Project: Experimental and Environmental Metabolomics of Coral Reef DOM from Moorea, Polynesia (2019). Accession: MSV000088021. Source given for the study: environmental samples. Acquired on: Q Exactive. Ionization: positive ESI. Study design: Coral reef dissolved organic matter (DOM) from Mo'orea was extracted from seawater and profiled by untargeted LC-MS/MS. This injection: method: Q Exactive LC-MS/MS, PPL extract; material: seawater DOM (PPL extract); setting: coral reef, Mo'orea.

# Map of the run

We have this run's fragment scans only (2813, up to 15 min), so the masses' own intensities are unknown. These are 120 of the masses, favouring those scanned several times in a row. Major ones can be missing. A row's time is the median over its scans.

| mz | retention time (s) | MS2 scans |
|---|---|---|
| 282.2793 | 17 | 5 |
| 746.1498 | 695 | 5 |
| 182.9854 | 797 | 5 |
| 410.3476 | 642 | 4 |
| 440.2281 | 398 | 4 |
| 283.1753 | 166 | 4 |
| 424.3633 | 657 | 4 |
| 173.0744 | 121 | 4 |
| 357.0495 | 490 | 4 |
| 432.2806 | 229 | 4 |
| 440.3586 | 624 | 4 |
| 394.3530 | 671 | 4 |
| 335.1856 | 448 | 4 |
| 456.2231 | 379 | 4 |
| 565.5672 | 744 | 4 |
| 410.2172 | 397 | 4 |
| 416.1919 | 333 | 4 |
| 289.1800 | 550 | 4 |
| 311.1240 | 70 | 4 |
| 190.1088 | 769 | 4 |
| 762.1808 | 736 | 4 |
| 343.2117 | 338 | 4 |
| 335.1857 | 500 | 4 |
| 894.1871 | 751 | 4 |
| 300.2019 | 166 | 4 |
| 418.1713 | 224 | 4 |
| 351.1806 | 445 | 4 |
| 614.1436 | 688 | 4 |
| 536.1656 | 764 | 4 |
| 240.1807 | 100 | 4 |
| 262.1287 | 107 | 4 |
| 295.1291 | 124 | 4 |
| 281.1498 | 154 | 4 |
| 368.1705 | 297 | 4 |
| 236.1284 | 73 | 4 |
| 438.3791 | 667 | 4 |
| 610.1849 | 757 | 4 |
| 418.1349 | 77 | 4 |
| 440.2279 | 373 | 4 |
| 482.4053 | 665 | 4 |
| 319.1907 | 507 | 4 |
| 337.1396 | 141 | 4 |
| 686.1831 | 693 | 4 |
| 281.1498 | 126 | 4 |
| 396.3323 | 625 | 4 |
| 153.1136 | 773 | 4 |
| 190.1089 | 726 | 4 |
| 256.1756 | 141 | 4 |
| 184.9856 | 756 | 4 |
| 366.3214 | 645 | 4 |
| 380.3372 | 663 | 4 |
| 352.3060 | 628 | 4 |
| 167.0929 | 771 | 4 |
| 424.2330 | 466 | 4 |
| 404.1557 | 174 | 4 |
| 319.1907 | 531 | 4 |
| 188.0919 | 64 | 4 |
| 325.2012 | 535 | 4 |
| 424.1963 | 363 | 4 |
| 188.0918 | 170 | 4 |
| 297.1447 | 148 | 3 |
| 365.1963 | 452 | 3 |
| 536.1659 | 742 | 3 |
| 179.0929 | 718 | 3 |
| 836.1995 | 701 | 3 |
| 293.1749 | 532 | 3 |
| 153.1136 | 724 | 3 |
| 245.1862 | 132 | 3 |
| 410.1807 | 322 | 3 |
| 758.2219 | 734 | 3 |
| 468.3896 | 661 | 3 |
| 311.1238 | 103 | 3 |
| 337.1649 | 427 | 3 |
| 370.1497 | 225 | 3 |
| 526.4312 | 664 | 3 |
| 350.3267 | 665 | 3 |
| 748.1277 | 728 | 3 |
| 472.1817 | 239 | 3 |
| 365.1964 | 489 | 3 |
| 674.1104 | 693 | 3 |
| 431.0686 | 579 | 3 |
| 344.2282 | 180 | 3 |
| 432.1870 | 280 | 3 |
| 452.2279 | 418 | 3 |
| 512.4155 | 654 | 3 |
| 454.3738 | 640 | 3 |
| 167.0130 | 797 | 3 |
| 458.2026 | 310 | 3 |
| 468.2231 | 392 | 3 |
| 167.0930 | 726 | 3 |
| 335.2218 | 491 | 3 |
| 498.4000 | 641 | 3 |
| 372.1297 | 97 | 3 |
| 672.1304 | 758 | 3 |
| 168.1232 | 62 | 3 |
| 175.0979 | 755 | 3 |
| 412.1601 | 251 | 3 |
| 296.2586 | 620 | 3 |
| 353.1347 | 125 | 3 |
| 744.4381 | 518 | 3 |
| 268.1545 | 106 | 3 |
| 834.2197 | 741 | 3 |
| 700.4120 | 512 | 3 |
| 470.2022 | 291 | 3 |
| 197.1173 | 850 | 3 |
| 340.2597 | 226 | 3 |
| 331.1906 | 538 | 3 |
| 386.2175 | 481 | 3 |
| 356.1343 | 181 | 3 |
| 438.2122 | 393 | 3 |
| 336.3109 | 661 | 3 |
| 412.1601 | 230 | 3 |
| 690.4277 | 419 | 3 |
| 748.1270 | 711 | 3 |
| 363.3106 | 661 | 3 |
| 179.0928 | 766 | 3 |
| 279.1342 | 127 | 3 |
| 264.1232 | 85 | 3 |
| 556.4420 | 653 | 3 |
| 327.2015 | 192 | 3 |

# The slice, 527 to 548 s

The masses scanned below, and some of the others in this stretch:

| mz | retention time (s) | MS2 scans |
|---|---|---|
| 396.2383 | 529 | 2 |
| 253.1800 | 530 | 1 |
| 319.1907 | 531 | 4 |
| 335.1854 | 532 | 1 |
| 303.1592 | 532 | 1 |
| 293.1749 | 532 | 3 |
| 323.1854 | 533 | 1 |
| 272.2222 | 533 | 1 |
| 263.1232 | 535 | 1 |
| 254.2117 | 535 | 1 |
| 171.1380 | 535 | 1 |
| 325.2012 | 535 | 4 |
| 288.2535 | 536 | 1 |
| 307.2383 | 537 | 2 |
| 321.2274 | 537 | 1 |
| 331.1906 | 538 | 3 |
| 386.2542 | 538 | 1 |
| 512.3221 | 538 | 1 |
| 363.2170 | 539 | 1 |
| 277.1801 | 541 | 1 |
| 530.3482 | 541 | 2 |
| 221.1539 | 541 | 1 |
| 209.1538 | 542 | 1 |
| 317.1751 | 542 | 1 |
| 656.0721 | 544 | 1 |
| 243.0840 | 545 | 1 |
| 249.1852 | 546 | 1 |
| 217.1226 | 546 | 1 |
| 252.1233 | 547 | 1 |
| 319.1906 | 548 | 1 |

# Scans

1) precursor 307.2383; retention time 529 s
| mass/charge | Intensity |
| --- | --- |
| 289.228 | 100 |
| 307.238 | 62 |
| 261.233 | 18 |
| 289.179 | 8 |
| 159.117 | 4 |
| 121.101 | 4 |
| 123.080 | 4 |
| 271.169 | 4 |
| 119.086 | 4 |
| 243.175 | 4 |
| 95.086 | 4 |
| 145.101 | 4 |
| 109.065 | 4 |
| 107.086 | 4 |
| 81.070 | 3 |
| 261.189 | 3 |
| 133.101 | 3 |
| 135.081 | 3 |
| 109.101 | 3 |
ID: Likely formula C18H30N2O2 ([M+H]+, ion C18H31N2O2+).
Peak formulas, by exact mass:
  m/z 307.238 precursor
  m/z 289.228 C18H29N2O+ (H2O lost)
  m/z 261.233 C17H29N2+ (CH2O2 lost)
  m/z 159.117 C12H15+ (C6H16N2O2 lost)

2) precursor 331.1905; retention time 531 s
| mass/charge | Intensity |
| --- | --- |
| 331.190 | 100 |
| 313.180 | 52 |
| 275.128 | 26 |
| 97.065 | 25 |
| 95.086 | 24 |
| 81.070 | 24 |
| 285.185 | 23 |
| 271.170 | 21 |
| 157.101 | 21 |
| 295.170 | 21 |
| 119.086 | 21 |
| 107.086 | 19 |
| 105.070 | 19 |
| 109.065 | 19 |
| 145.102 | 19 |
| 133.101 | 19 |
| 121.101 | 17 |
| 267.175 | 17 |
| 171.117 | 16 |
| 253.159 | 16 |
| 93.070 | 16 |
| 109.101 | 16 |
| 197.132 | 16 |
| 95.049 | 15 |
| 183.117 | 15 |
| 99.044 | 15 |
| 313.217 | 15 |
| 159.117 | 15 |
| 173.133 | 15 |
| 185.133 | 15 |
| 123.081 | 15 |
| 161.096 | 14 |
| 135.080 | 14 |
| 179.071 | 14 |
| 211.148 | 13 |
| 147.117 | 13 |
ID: Composition C20H27O4+; not identified further.
Peak formulas, by exact mass:
  m/z 331.190 precursor
  m/z 313.180 C20H25O3+ (H2O lost)
  m/z 295.170 C20H23O2+ (2 H2O lost)
  m/z 285.185 C19H25O2+ (CH2O2 lost)
  m/z 275.128 C16H19O4+ (C4H8 lost)
  m/z 271.170 C18H23O2+ (C2H4O2 lost)
  m/z 267.175 C19H23O+ (CH2O2 + H2O lost)
  m/z 253.159 C18H21O+ (C2H6O3 lost)
  m/z 211.148 C16H19+ (C4H8O4 lost)
  m/z 197.132 C15H17+ (C5H10O4 lost)
  m/z 185.133 C14H17+ (C6H10O4 lost)
  m/z 183.117 C14H15+ (C6H12O4 lost)
  m/z 179.071 C10H11O3+ (C10H16O lost)
  m/z 173.133 C13H17+ (C7H10O4 lost)
  m/z 171.117 C13H15+ (C7H12O4 lost)
  m/z 161.096 C11H13O+ (C9H14O3 lost)
  m/z 159.117 C12H15+ (C8H12O4 lost)
  m/z 157.101 C12H13+ (C8H14O4 lost)
  m/z 147.117 C11H15+ (C9H12O4 lost)
  m/z 145.102 C11H13+ (C9H14O4 lost)
  m/z 135.080 C9H11O+ (C11H16O3 lost)
  m/z 133.101 C10H13+ (C10H14O4 lost)
  m/z 123.081 C8H11O+
  m/z 121.101 C9H13+
  m/z 119.086 C9H11+
  m/z 109.101 C8H13+
  m/z 109.065 C7H9O+
  m/z 107.086 C8H11+
  m/z 105.070 C8H9+
  m/z 99.044 C5H7O2+
  m/z 97.065 C6H9O+
  m/z 95.086 C7H11+
  m/z 95.049 C6H7O+
  m/z 93.070 C7H9+
  m/z 81.070 C6H9+

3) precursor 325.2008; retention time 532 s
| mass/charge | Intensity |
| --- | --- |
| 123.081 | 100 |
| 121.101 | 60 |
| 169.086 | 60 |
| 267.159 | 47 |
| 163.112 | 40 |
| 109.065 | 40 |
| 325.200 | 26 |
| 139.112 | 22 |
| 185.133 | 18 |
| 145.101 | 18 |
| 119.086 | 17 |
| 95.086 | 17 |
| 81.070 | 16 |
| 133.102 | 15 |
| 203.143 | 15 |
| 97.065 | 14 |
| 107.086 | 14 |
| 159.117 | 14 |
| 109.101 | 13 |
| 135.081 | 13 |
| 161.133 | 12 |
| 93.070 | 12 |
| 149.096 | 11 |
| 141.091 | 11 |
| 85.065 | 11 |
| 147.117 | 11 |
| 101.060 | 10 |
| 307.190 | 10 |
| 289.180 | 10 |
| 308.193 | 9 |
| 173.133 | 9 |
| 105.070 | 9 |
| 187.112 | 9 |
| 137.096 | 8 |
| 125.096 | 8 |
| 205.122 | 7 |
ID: Composition C18H29O5+; not identified further.
Peak formulas, by exact mass:
  m/z 325.200 precursor
  m/z 307.190 C18H27O4+ (H2O lost)
  m/z 289.180 C18H25O3+ (2 H2O lost)
  m/z 267.159 C15H23O4+ (C3H6O lost)
  m/z 205.122 C13H17O2+ (C5H12O3 lost)
  m/z 203.143 C14H19O+ (C4H10O4 lost)
  m/z 173.133 C13H17+ (C5H12O5 lost)
  m/z 169.086 C9H13O3+ (C9H16O2 lost)
  m/z 163.112 C11H15O+ (C7H14O4 lost)
  m/z 161.133 C12H17+ (C6H12O5 lost)
  m/z 159.117 C12H15+ (C6H14O5 lost)
  m/z 149.096 C10H13O+ (C8H16O4 lost)
  m/z 147.117 C11H15+ (C7H14O5 lost)
  m/z 145.101 C11H13+ (C7H16O5 lost)
  m/z 141.091 C8H13O2+ (C10H16O3 lost)
  m/z 139.112 C9H15O+ (C9H14O4 lost)
  m/z 137.096 C9H13O+ (C9H16O4 lost)
  m/z 135.081 C9H11O+ (C9H18O4 lost)
  m/z 133.102 C10H13+ (C8H16O5 lost)
  m/z 125.096 C8H13O+
  m/z 123.081 C8H11O+
  m/z 121.101 C9H13+
  m/z 119.086 C9H11+
  m/z 109.101 C8H13+
  m/z 109.065 C7H9O+
  m/z 107.086 C8H11+
  m/z 105.070 C8H9+
  m/z 101.060 C5H9O2+
  m/z 97.065 C6H9O+
  m/z 95.086 C7H11+
  m/z 93.070 C7H9+
  m/z 85.065 C5H9O+
  m/z 81.070 C6H9+

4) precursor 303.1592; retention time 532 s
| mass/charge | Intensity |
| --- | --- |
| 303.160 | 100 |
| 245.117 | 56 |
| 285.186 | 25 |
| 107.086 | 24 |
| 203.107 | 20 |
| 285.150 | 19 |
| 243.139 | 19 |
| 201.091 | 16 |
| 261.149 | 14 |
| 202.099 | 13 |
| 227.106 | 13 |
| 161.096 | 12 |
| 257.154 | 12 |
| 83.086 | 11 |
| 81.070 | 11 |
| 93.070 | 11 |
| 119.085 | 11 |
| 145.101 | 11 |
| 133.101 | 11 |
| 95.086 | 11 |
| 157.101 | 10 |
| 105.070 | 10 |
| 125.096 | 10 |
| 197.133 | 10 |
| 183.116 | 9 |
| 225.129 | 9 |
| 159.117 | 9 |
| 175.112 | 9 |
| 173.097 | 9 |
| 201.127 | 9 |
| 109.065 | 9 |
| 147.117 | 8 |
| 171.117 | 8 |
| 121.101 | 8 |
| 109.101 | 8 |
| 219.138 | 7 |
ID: Composition C18H23O4+; not identified further.
Peak formulas, by exact mass:
  m/z 303.160 precursor
  m/z 285.150 C18H21O3+ (H2O lost)
  m/z 261.149 C16H21O3+ (C2H2O lost)
  m/z 257.154 C17H21O2+ (CH2O2 lost)
  m/z 245.117 C15H17O3+ (C3H6O lost)
  m/z 243.139 C16H19O2+ (C2H4O2 lost)
  m/z 227.106 C15H15O2+ (C3H8O2 lost)
  m/z 219.138 C14H19O2+ (C4H4O2 lost)
  m/z 203.107 C13H15O2+ (C5H8O2 lost)
  m/z 202.099 C13H14O2+•
  m/z 201.127 C14H17O+ (C4H6O3 lost)
  m/z 201.091 C13H13O2+ (C5H10O2 lost)
  m/z 197.133 C15H17+ (C3H6O4 lost)
  m/z 183.116 C14H15+ (C4H8O4 lost)
  m/z 175.112 C12H15O+ (C6H8O3 lost)
  m/z 173.097 C12H13O+ (C6H10O3 lost)
  m/z 171.117 C13H15+ (C5H8O4 lost)
  m/z 161.096 C11H13O+ (C7H10O3 lost)
  m/z 159.117 C12H15+ (C6H8O4 lost)
  m/z 157.101 C12H13+ (C6H10O4 lost)
  m/z 147.117 C11H15+ (C7H8O4 lost)
  m/z 145.101 C11H13+ (C7H10O4 lost)
  m/z 133.101 C10H13+ (C8H10O4 lost)
  m/z 125.096 C8H13O+ (C10H10O3 lost)
  m/z 121.101 C9H13+ (C9H10O4 lost)
  m/z 119.085 C9H11+ (C9H12O4 lost)
  m/z 109.101 C8H13+ (C10H10O4 lost)
  m/z 109.065 C7H9O+ (C11H14O3 lost)
  m/z 107.086 C8H11+ (C10H12O4 lost)
  m/z 105.070 C8H9+ (C10H14O4 lost)
  m/z 95.086 C7H11+
  m/z 93.070 C7H9+
  m/z 83.086 C6H11+
  m/z 81.070 C6H9+

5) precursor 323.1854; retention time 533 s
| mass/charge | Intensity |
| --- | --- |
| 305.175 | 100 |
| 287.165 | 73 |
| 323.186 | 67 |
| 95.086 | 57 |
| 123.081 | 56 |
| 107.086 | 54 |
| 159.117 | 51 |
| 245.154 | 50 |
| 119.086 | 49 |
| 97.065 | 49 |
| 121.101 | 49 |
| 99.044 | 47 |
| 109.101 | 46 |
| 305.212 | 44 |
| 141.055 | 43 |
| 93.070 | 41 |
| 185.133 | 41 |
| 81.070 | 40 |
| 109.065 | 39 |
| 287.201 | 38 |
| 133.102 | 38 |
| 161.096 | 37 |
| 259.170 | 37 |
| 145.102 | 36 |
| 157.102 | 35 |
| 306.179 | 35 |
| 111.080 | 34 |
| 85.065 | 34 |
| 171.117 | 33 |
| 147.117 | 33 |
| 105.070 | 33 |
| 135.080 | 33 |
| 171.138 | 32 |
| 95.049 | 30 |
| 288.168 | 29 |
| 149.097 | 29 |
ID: Composition C18H27O5+; not identified further.
Peak formulas, by exact mass:
  m/z 323.186 precursor
  m/z 305.175 C18H25O4+ (H2O lost)
  m/z 287.165 C18H23O3+ (2 H2O lost)
  m/z 259.170 C17H23O2+ (CH2O2 + H2O lost)
  m/z 245.154 C16H21O2+ (C2H6O3 lost)
  m/z 185.133 C14H17+ (C4H10O5 lost)
  m/z 171.138 C10H19O2+ (C8H8O3 lost)
  m/z 171.117 C13H15+ (C5H12O5 lost)
  m/z 161.096 C11H13O+ (C7H14O4 lost)
  m/z 159.117 C12H15+ (C6H12O5 lost)
  m/z 157.102 C12H13+ (C6H14O5 lost)
  m/z 149.097 C10H13O+ (C8H14O4 lost)
  m/z 147.117 C11H15+ (C7H12O5 lost)
  m/z 145.102 C11H13+ (C7H14O5 lost)
  m/z 141.055 C7H9O3+ (C11H18O2 lost)
  m/z 135.080 C9H11O+ (C9H16O4 lost)
  m/z 133.102 C10H13+ (C8H14O5 lost)
  m/z 123.081 C8H11O+
  m/z 121.101 C9H13+
  m/z 119.086 C9H11+
  m/z 111.080 C7H11O+
  m/z 109.101 C8H13+
  m/z 109.065 C7H9O+
  m/z 107.086 C8H11+
  m/z 105.070 C8H9+
  m/z 99.044 C5H7O2+
  m/z 97.065 C6H9O+
  m/z 95.086 C7H11+
  m/z 95.049 C6H7O+
  m/z 93.070 C7H9+
  m/z 85.065 C5H9O+
  m/z 81.070 C6H9+

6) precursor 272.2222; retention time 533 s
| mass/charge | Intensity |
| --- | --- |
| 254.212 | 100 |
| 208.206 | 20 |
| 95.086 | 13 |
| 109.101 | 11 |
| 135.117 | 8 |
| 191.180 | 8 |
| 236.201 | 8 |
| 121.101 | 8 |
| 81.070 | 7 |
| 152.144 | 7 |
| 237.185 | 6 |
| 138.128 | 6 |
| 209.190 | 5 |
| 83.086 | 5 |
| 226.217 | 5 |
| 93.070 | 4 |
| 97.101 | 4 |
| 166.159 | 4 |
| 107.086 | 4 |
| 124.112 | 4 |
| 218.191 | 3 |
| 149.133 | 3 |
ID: Likely formula C15H29NO3 ([M+H]+, ion C15H30NO3+).
Possible structures for C15H29NO3 [M+H]+ (probability):
  15-amino-15-oxopentadecanoic acid, NC(=O)CCCCCCCCCCCCCC(=O)O (in silico), p=16%
  none of these, p=84%
Peak formulas, by exact mass:
  m/z 254.212 C15H28NO2+ (H2O lost)
  m/z 237.185 C15H25O2+ (H2O + NH3 lost)
  m/z 236.201 C15H26NO+ (2 H2O lost)
  m/z 226.217 C14H28NO+ (CH2O2 lost)
  m/z 209.190 C14H25O+ (CH5NO2 lost)
  m/z 208.206 C14H26N+ (CH2O2 + H2O lost)
  m/z 191.180 C14H23+
  m/z 152.144 C10H18N+ (C5H12O3 lost)
  m/z 138.128 C9H16N+ (C6H14O3 lost)
  m/z 135.117 C10H15+
  m/z 121.101 C9H13+
  m/z 109.101 C8H13+ (C7H17NO3 lost)
  m/z 97.101 C7H13+ (C8H17NO3 lost)
  m/z 95.086 C7H11+ (C8H19NO3 lost)
  m/z 93.070 C7H9+
  m/z 83.086 C6H11+ (C9H19NO3 lost)
  m/z 81.070 C6H9+ (C9H21NO3 lost)

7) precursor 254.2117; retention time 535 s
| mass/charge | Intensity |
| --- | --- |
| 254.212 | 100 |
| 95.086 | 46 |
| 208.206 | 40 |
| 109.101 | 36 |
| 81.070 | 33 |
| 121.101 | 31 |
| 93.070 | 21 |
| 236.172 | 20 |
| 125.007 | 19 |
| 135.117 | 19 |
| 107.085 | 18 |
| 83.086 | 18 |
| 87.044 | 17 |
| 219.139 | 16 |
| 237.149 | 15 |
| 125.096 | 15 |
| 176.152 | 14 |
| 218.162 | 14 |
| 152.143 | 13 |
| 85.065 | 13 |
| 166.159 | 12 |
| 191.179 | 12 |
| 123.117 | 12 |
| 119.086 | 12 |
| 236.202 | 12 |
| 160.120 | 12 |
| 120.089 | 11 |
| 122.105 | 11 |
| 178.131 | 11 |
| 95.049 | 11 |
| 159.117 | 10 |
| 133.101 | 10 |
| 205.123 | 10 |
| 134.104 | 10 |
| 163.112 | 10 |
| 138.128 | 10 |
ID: Composition C15H28NO2+; not identified further.
Peak formulas, by exact mass:
  m/z 254.212 precursor
  m/z 236.202 C15H26NO+ (H2O lost)
  m/z 208.206 C14H26N+ (CH2O2 lost)
  m/z 191.179 C14H23+ (CH5NO2 lost)
  m/z 166.159 C11H20N+ (C4H8O2 lost)
  m/z 159.117 C12H15+
  m/z 152.143 C10H18N+ (C5H10O2 lost)
  m/z 135.117 C10H15+ (C5H13NO2 lost)
  m/z 133.101 C10H13+
  m/z 125.096 C8H13O+ (C7H15NO lost)
  m/z 123.117 C9H15+ (C6H13NO2 lost)
  m/z 121.101 C9H13+ (C6H15NO2 lost)
  m/z 119.086 C9H11+
  m/z 109.101 C8H13+ (C7H15NO2 lost)
  m/z 107.085 C8H11+ (C7H17NO2 lost)
  m/z 95.086 C7H11+ (C8H17NO2 lost)
  m/z 95.049 C6H7O+ (C9H21NO lost)
  m/z 93.070 C7H9+ (C8H19NO2 lost)
  m/z 87.044 C4H7O2+ (C11H21N lost)
  m/z 85.065 C5H9O+ (C10H19NO lost)
  m/z 83.086 C6H11+ (C9H17NO2 lost)
  m/z 81.070 C6H9+ (C9H19NO2 lost)

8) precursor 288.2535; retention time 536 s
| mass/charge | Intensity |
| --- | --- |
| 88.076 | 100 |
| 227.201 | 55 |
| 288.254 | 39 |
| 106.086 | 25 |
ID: Lauryl diethanolamide, C16H33NO3, [M+H]+, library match (level 2). SMILES CCCCCCCCCCCC(=O)N(CCO)CCO Chain, branch and double-bond positions are not determined.
Peak formulas, by exact mass:
  m/z 288.254 precursor
  m/z 227.201 C14H27O2+ (C2H7NO lost)
  m/z 106.086 C4H12NO2+ (C12H22O lost)
  m/z 88.076 C4H10NO+

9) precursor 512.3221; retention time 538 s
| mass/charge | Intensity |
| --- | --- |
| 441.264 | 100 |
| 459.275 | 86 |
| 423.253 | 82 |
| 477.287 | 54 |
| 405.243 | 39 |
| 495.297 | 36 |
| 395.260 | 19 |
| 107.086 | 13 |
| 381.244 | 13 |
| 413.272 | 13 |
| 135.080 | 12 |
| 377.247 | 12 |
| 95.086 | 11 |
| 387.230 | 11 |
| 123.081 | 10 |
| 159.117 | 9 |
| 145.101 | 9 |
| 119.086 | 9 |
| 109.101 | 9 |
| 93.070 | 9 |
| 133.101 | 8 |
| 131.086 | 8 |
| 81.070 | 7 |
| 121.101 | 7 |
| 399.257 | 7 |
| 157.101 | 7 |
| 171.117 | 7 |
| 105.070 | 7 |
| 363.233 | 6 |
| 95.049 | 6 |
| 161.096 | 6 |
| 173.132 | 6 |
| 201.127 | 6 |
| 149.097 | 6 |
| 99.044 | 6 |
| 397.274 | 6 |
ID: Composition C27H46NO8+; not identified further.
Peak formulas, by exact mass:
  m/z 495.297 C27H43O8+ (NH3 lost)
  m/z 477.287 C27H41O7+ (H2O + NH3 lost)
  m/z 459.275 C27H39O6+ (2 H2O + NH3 lost)
  m/z 441.264 C27H37O5+
  m/z 423.253 C27H35O4+
  m/z 397.274 C26H37O3+
  m/z 395.260 C26H35O3+
  m/z 381.244 C25H33O3+
  m/z 377.247 C26H33O2+
  m/z 363.233 C25H31O2+
  m/z 201.127 C14H17O+
  m/z 173.132 C13H17+
  m/z 171.117 C13H15+
  m/z 161.096 C11H13O+
  m/z 159.117 C12H15+
  m/z 157.101 C12H13+
  m/z 149.097 C10H13O+
  m/z 145.101 C11H13+
  m/z 135.080 C9H11O+
  m/z 133.101 C10H13+
  m/z 131.086 C10H11+
  m/z 123.081 C8H11O+
  m/z 121.101 C9H13+
  m/z 119.086 C9H11+
  m/z 109.101 C8H13+
  m/z 107.086 C8H11+
  m/z 105.070 C8H9+
  m/z 99.044 C5H7O2+
  m/z 95.086 C7H11+
  m/z 95.049 C6H7O+
  m/z 93.070 C7H9+
  m/z 81.070 C6H9+

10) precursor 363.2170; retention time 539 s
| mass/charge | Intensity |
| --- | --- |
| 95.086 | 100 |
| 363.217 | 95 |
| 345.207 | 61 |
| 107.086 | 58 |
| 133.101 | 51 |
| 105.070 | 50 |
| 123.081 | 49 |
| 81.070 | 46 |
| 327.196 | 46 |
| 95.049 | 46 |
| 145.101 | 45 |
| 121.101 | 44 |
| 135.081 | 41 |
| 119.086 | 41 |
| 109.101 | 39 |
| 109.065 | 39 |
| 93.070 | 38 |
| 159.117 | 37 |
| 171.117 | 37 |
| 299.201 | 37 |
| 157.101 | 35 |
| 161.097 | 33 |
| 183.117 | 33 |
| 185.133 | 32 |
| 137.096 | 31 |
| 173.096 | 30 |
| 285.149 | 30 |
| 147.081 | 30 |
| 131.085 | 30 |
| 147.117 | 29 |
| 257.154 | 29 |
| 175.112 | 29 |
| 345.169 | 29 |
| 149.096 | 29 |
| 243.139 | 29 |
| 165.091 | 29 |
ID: Likely formula C21H30O5 ([M+H]+, ion C21H31O5+).
Peak formulas, by exact mass:
  m/z 363.217 precursor
  m/z 345.207 C21H29O4+ (H2O lost)
  m/z 327.196 C21H27O3+ (2 H2O lost)
  m/z 299.201 C20H27O2+ (CH2O2 + H2O lost)
  m/z 285.149 C18H21O3+
  m/z 257.154 C17H21O2+ (C4H10O3 lost)
  m/z 243.139 C16H19O2+ (C5H12O3 lost)
  m/z 185.133 C14H17+ (C7H14O5 lost)
  m/z 183.117 C14H15+ (C7H16O5 lost)
  m/z 175.112 C12H15O+ (C9H16O4 lost)
  m/z 173.096 C12H13O+ (C9H18O4 lost)
  m/z 171.117 C13H15+ (C8H16O5 lost)
  m/z 165.091 C10H13O2+ (C11H18O3 lost)
  m/z 161.097 C11H13O+
  m/z 159.117 C12H15+
  m/z 157.101 C12H13+
  m/z 149.096 C10H13O+
  m/z 147.117 C11H15+
  m/z 147.081 C10H11O+
  m/z 145.101 C11H13+
  m/z 137.096 C9H13O+
  m/z 135.081 C9H11O+
  m/z 133.101 C10H13+
  m/z 131.085 C10H11+
  m/z 123.081 C8H11O+
  m/z 121.101 C9H13+
  m/z 119.086 C9H11+
  m/z 109.101 C8H13+
  m/z 109.065 C7H9O+
  m/z 107.086 C8H11+
  m/z 105.070 C8H9+
  m/z 95.086 C7H11+
  m/z 95.049 C6H7O+
  m/z 93.070 C7H9+
  m/z 81.070 C6H9+

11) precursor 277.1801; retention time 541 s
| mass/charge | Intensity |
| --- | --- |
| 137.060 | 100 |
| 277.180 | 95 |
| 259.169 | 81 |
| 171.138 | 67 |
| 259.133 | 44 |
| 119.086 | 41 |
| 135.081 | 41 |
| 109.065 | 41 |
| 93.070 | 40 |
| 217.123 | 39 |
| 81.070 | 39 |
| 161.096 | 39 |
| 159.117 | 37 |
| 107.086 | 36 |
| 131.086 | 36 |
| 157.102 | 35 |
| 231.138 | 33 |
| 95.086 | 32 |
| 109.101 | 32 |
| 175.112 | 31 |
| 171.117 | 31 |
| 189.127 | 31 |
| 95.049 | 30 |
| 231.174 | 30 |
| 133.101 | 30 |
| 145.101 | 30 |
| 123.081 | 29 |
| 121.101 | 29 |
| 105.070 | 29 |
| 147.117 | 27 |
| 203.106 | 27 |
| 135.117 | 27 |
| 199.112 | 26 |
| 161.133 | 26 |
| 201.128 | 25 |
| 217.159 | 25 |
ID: Composition C17H25O3+; not identified further.
Peak formulas, by exact mass:
  m/z 277.180 precursor
  m/z 259.169 C17H23O2+ (H2O lost)
  m/z 231.174 C16H23O+ (CH2O2 lost)
  m/z 231.138 C15H19O2+ (C2H6O lost)
  m/z 217.159 C15H21O+ (C2H4O2 lost)
  m/z 217.123 C14H17O2+ (C3H8O lost)
  m/z 203.106 C13H15O2+ (C4H10O lost)
  m/z 201.128 C14H17O+ (C3H8O2 lost)
  m/z 199.112 C14H15O+
  m/z 189.127 C13H17O+ (C4H8O2 lost)
  m/z 175.112 C12H15O+ (C5H10O2 lost)
  m/z 171.138 C10H19O2+ (C7H6O lost)
  m/z 171.117 C13H15+ (C4H10O3 lost)
  m/z 161.133 C12H17+ (C5H8O3 lost)
  m/z 161.096 C11H13O+ (C6H12O2 lost)
  m/z 159.117 C12H15+ (C5H10O3 lost)
  m/z 157.102 C12H13+ (C5H12O3 lost)
  m/z 147.117 C11H15+ (C6H10O3 lost)
  m/z 145.101 C11H13+ (C6H12O3 lost)
  m/z 137.060 C8H9O2+ (C9H16O lost)
  m/z 135.117 C10H15+ (C7H10O3 lost)
  m/z 135.081 C9H11O+ (C8H14O2 lost)
  m/z 133.101 C10H13+ (C7H12O3 lost)
  m/z 131.086 C10H11+ (C7H14O3 lost)
  m/z 123.081 C8H11O+ (C9H14O2 lost)
  m/z 121.101 C9H13+ (C8H12O3 lost)
  m/z 119.086 C9H11+ (C8H14O3 lost)
  m/z 109.101 C8H13+ (C9H12O3 lost)
  m/z 109.065 C7H9O+ (C10H16O2 lost)
  m/z 107.086 C8H11+ (C9H14O3 lost)
  m/z 105.070 C8H9+ (C9H16O3 lost)
  m/z 95.086 C7H11+ (C10H14O3 lost)
  m/z 95.049 C6H7O+ (C11H18O2 lost)
  m/z 93.070 C7H9+ (C10H16O3 lost)
  m/z 81.070 C6H9+ (C11H16O3 lost)

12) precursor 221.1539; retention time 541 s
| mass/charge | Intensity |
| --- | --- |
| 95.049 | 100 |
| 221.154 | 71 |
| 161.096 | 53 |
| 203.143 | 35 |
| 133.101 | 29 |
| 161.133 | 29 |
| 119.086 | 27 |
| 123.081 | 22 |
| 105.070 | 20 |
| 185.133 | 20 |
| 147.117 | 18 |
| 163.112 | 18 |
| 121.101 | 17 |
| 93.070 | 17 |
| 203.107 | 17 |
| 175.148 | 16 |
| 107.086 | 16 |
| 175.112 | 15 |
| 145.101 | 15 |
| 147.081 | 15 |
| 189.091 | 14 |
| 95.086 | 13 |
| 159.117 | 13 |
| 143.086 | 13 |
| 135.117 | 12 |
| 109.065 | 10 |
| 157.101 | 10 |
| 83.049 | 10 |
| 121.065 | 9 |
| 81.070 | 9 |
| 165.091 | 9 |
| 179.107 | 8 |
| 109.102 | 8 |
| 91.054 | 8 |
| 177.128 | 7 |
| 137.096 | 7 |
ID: Composition C14H21O2+; not identified further.
Peak formulas, by exact mass:
  m/z 221.154 precursor
  m/z 203.143 C14H19O+ (H2O lost)
  m/z 185.133 C14H17+ (2 H2O lost)
  m/z 179.107 C11H15O2+ (C3H6 lost)
  m/z 177.128 C12H17O+ (C2H4O lost)
  m/z 175.148 C13H19+ (CH2O2 lost)
  m/z 175.112 C12H15O+ (C2H6O lost)
  m/z 165.091 C10H13O2+ (C4H8 lost)
  m/z 163.112 C11H15O+ (C3H6O lost)
  m/z 161.133 C12H17+ (C2H4O2 lost)
  m/z 161.096 C11H13O+ (C3H8O lost)
  m/z 159.117 C12H15+ (C2H6O2 lost)
  m/z 157.101 C12H13+
  m/z 147.117 C11H15+ (C3H6O2 lost)
  m/z 147.081 C10H11O+ (C4H10O lost)
  m/z 145.101 C11H13+ (C3H8O2 lost)
  m/z 143.086 C11H11+
  m/z 137.096 C9H13O+ (C5H8O lost)
  m/z 135.117 C10H15+ (C4H6O2 lost)
  m/z 133.101 C10H13+ (C4H8O2 lost)
  m/z 123.081 C8H11O+ (C6H10O lost)
  m/z 121.101 C9H13+ (C5H8O2 lost)
  m/z 121.065 C8H9O+ (C6H12O lost)
  m/z 119.086 C9H11+ (C5H10O2 lost)
  m/z 109.102 C8H13+ (C6H8O2 lost)
  m/z 109.065 C7H9O+ (C7H12O lost)
  m/z 107.086 C8H11+ (C6H10O2 lost)
  m/z 105.070 C8H9+ (C6H12O2 lost)
  m/z 95.086 C7H11+ (C7H10O2 lost)
  m/z 95.049 C6H7O+ (C8H14O lost)
  m/z 93.070 C7H9+ (C7H12O2 lost)
  m/z 91.054 C7H7+ (C7H14O2 lost)
  m/z 83.049 C5H7O+ (C9H14O lost)
  m/z 81.070 C6H9+ (C8H12O2 lost)

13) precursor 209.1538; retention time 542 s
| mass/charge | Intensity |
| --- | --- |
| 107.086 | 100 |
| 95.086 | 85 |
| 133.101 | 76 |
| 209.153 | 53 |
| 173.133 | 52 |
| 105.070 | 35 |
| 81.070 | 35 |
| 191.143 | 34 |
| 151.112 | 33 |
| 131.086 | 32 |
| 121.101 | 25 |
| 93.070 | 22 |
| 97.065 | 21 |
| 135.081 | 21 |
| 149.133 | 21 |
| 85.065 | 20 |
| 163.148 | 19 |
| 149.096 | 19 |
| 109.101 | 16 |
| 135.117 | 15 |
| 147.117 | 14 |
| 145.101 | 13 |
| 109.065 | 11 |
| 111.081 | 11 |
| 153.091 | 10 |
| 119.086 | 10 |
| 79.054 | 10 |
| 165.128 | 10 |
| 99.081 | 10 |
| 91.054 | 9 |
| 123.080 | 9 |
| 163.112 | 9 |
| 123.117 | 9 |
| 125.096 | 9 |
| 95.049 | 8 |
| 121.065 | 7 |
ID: Composition C13H21O2+; not identified further.
Peak formulas, by exact mass:
  m/z 209.153 precursor
  m/z 191.143 C13H19O+ (H2O lost)
  m/z 173.133 C13H17+ (2 H2O lost)
  m/z 165.128 C11H17O+ (C2H4O lost)
  m/z 163.148 C12H19+ (CH2O2 lost)
  m/z 163.112 C11H15O+ (C2H6O lost)
  m/z 153.091 C9H13O2+ (C4H8 lost)
  m/z 151.112 C10H15O+ (C3H6O lost)
  m/z 149.133 C11H17+ (C2H4O2 lost)
  m/z 149.096 C10H13O+ (C3H8O lost)
  m/z 147.117 C11H15+ (C2H6O2 lost)
  m/z 145.101 C11H13+
  m/z 135.117 C10H15+ (C3H6O2 lost)
  m/z 135.081 C9H11O+ (C4H10O lost)
  m/z 133.101 C10H13+ (C3H8O2 lost)
  m/z 131.086 C10H11+
  m/z 125.096 C8H13O+ (C5H8O lost)
  m/z 123.117 C9H15+ (C4H6O2 lost)
  m/z 123.080 C8H11O+ (C5H10O lost)
  m/z 121.101 C9H13+ (C4H8O2 lost)
  m/z 121.065 C8H9O+ (C5H12O lost)
  m/z 119.086 C9H11+ (C4H10O2 lost)
  m/z 111.081 C7H11O+ (C6H10O lost)
  m/z 109.101 C8H13+ (C5H8O2 lost)
  m/z 109.065 C7H9O+ (C6H12O lost)
  m/z 107.086 C8H11+ (C5H10O2 lost)
  m/z 105.070 C8H9+ (C5H12O2 lost)
  m/z 99.081 C6H11O+ (C7H10O lost)
  m/z 97.065 C6H9O+ (C7H12O lost)
  m/z 95.086 C7H11+ (C6H10O2 lost)
  m/z 95.049 C6H7O+ (C7H14O lost)
  m/z 93.070 C7H9+ (C6H12O2 lost)
  m/z 91.054 C7H7+ (C6H14O2 lost)
  m/z 85.065 C5H9O+ (C8H12O lost)
  m/z 81.070 C6H9+ (C7H12O2 lost)
  m/z 79.054 C6H7+ (C7H14O2 lost)

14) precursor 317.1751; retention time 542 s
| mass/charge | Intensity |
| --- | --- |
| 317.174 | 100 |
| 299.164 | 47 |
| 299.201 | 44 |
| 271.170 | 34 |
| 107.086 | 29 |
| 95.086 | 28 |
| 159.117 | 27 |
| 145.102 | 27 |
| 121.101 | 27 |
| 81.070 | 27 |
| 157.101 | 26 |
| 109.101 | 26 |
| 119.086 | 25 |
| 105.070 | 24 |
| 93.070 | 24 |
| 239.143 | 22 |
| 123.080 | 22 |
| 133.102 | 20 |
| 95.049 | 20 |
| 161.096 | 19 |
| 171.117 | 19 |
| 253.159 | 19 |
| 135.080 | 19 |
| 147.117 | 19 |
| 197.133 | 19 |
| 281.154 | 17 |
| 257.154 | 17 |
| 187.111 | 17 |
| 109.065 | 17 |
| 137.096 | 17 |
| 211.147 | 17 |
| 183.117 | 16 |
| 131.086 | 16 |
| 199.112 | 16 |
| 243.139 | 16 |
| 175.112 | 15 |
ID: Composition C19H25O4+; not identified further.
Peak formulas, by exact mass:
  m/z 317.174 precursor
  m/z 299.164 C19H23O3+ (H2O lost)
  m/z 281.154 C19H21O2+ (2 H2O lost)
  m/z 271.170 C18H23O2+ (CH2O2 lost)
  m/z 257.154 C17H21O2+ (C2H4O2 lost)
  m/z 253.159 C18H21O+ (CH2O2 + H2O lost)
  m/z 243.139 C16H19O2+ (C3H6O2 lost)
  m/z 239.143 C17H19O+ (C2H6O3 lost)
  m/z 211.147 C16H19+ (C3H6O4 lost)
  m/z 199.112 C14H15O+ (C5H10O3 lost)
  m/z 197.133 C15H17+ (C4H8O4 lost)
  m/z 187.111 C13H15O+ (C6H10O3 lost)
  m/z 183.117 C14H15+ (C5H10O4 lost)
  m/z 175.112 C12H15O+ (C7H10O3 lost)
  m/z 171.117 C13H15+ (C6H10O4 lost)
  m/z 161.096 C11H13O+ (C8H12O3 lost)
  m/z 159.117 C12H15+ (C7H10O4 lost)
  m/z 157.101 C12H13+ (C7H12O4 lost)
  m/z 147.117 C11H15+ (C8H10O4 lost)
  m/z 145.102 C11H13+ (C8H12O4 lost)
  m/z 137.096 C9H13O+ (C10H12O3 lost)
  m/z 135.080 C9H11O+ (C10H14O3 lost)
  m/z 133.102 C10H13+ (C9H12O4 lost)
  m/z 131.086 C10H11+ (C9H14O4 lost)
  m/z 123.080 C8H11O+ (C11H14O3 lost)
  m/z 121.101 C9H13+ (C10H12O4 lost)
  m/z 119.086 C9H11+ (C10H14O4 lost)
  m/z 109.101 C8H13+
  m/z 109.065 C7H9O+
  m/z 107.086 C8H11+
  m/z 105.070 C8H9+
  m/z 95.086 C7H11+
  m/z 95.049 C6H7O+
  m/z 93.070 C7H9+
  m/z 81.070 C6H9+

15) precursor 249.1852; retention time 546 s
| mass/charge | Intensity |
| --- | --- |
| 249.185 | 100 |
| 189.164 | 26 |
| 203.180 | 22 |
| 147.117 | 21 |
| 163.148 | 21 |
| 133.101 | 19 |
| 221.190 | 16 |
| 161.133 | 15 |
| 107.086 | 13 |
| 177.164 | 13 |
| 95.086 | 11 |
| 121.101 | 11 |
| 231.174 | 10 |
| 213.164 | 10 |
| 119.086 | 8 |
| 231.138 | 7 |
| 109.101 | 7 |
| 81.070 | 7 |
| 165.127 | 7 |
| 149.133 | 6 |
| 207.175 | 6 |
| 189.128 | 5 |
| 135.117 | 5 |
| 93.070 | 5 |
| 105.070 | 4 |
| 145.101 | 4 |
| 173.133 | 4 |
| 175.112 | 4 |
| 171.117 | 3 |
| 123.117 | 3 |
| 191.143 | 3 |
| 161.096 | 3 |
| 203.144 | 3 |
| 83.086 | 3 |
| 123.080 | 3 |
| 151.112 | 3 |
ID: Composition C16H25O2+; not identified further.
Peak formulas, by exact mass:
  m/z 249.185 precursor
  m/z 231.174 C16H23O+ (H2O lost)
  m/z 221.190 C15H25O+ (CO lost)
  m/z 213.164 C16H21+ (2 H2O lost)
  m/z 207.175 C14H23O+ (C2H2O lost)
  m/z 203.180 C15H23+ (CH2O2 lost)
  m/z 203.144 C14H19O+ (C2H6O lost)
  m/z 191.143 C13H19O+ (C3H6O lost)
  m/z 189.164 C14H21+ (C2H4O2 lost)
  m/z 189.128 C13H17O+ (C3H8O lost)
  m/z 177.164 C13H21+ (C3H4O2 lost)
  m/z 175.112 C12H15O+ (C4H10O lost)
  m/z 173.133 C13H17+ (C3H8O2 lost)
  m/z 171.117 C13H15+
  m/z 165.127 C11H17O+ (C5H8O lost)
  m/z 163.148 C12H19+ (C4H6O2 lost)
  m/z 161.133 C12H17+ (C4H8O2 lost)
  m/z 161.096 C11H13O+ (C5H12O lost)
  m/z 151.112 C10H15O+ (C6H10O lost)
  m/z 149.133 C11H17+ (C5H8O2 lost)
  m/z 147.117 C11H15+ (C5H10O2 lost)
  m/z 145.101 C11H13+ (C5H12O2 lost)
  m/z 135.117 C10H15+ (C6H10O2 lost)
  m/z 133.101 C10H13+ (C6H12O2 lost)
  m/z 123.117 C9H15+ (C7H10O2 lost)
  m/z 123.080 C8H11O+ (C8H14O lost)
  m/z 121.101 C9H13+ (C7H12O2 lost)
  m/z 119.086 C9H11+ (C7H14O2 lost)
  m/z 109.101 C8H13+ (C8H12O2 lost)
  m/z 107.086 C8H11+ (C8H14O2 lost)
  m/z 105.070 C8H9+ (C8H16O2 lost)
  m/z 95.086 C7H11+ (C9H14O2 lost)
  m/z 93.070 C7H9+ (C9H16O2 lost)
  m/z 83.086 C6H11+ (C10H14O2 lost)
  m/z 81.070 C6H9+ (C10H16O2 lost)

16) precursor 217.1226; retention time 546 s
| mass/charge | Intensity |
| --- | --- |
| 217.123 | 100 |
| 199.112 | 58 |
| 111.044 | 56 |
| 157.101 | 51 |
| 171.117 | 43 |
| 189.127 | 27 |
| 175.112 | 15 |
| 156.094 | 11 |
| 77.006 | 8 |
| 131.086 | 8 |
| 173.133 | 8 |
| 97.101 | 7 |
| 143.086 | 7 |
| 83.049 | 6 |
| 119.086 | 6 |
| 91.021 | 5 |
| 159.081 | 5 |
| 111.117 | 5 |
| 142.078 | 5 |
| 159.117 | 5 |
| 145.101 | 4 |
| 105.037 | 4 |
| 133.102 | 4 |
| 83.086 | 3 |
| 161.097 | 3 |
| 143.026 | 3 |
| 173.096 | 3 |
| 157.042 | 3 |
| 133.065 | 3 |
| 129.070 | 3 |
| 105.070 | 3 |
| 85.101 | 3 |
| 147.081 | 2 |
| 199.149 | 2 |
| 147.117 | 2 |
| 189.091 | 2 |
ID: Composition C14H17O2+; not identified further.
Peak formulas, by exact mass:
  m/z 217.123 precursor
  m/z 199.112 C14H15O+ (H2O lost)
  m/z 189.127 C13H17O+ (CO lost)
  m/z 175.112 C12H15O+ (C2H2O lost)
  m/z 173.133 C13H17+ (CO2 lost)
  m/z 173.096 C12H13O+ (C2H4O lost)
  m/z 171.117 C13H15+ (CH2O2 lost)
  m/z 161.097 C11H13O+ (C3H4O lost)
  m/z 159.117 C12H15+ (C2H2O2 lost)
  m/z 159.081 C11H11O+ (C3H6O lost)
  m/z 157.101 C12H13+ (C2H4O2 lost)
  m/z 156.094 C12H12+•
  m/z 147.081 C10H11O+ (C4H6O lost)
  m/z 145.101 C11H13+ (C3H4O2 lost)
  m/z 143.086 C11H11+ (C3H6O2 lost)
  m/z 133.102 C10H13+ (C4H4O2 lost)
  m/z 133.065 C9H9O+ (C5H8O lost)
  m/z 131.086 C10H11+ (C4H6O2 lost)
  m/z 129.070 C10H9+ (C4H8O2 lost)
  m/z 119.086 C9H11+ (C5H6O2 lost)
  m/z 111.044 C6H7O2+ (C8H10 lost)
  m/z 105.070 C8H9+ (C6H8O2 lost)
  m/z 97.101 C7H13+ (C7H4O2 lost)
  m/z 85.101 C6H13+ (C8H4O2 lost)
  m/z 83.086 C6H11+ (C8H6O2 lost)
  m/z 83.049 C5H7O+ (C9H10O lost)

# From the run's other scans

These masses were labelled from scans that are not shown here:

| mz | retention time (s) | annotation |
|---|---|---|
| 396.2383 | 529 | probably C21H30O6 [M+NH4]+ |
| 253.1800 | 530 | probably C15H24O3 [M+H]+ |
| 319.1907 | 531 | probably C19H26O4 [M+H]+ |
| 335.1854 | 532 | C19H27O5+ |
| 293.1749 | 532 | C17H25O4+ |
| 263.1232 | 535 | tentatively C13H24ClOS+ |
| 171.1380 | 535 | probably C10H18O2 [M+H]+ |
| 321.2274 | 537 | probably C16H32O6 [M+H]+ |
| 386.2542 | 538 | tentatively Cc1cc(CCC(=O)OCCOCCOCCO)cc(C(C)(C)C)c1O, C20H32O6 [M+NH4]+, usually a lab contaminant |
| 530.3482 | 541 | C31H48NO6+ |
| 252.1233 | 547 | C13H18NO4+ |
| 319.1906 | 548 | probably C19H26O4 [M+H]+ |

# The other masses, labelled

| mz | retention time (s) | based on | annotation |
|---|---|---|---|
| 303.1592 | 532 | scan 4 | C18H23O4+ |
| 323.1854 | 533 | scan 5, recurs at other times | C18H27O5+ (perhaps background, or a peak's tail) |
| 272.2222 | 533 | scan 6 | probably C15H29NO3 [M+H]+ |
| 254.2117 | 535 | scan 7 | C15H28NO2+ |
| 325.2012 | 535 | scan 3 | C18H29O5+ |
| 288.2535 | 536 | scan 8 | putatively Lauryl diethanolamide or an isomer, C16H33NO3 [M+H]+, usually a lab contaminant |
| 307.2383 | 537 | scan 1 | probably C18H30N2O2 [M+H]+ |
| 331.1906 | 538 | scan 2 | C20H27O4+ |
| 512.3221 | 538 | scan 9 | C27H46NO8+ |
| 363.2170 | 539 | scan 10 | probably C21H30O5 [M+H]+ |
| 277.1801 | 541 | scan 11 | C17H25O3+ |
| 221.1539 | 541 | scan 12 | C14H21O2+ |
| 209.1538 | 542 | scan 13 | C13H21O2+ |
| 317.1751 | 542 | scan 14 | C19H25O4+ |
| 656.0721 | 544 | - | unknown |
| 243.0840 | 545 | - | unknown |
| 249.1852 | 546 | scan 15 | C16H25O2+ |
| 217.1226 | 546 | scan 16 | C14H17O2+ |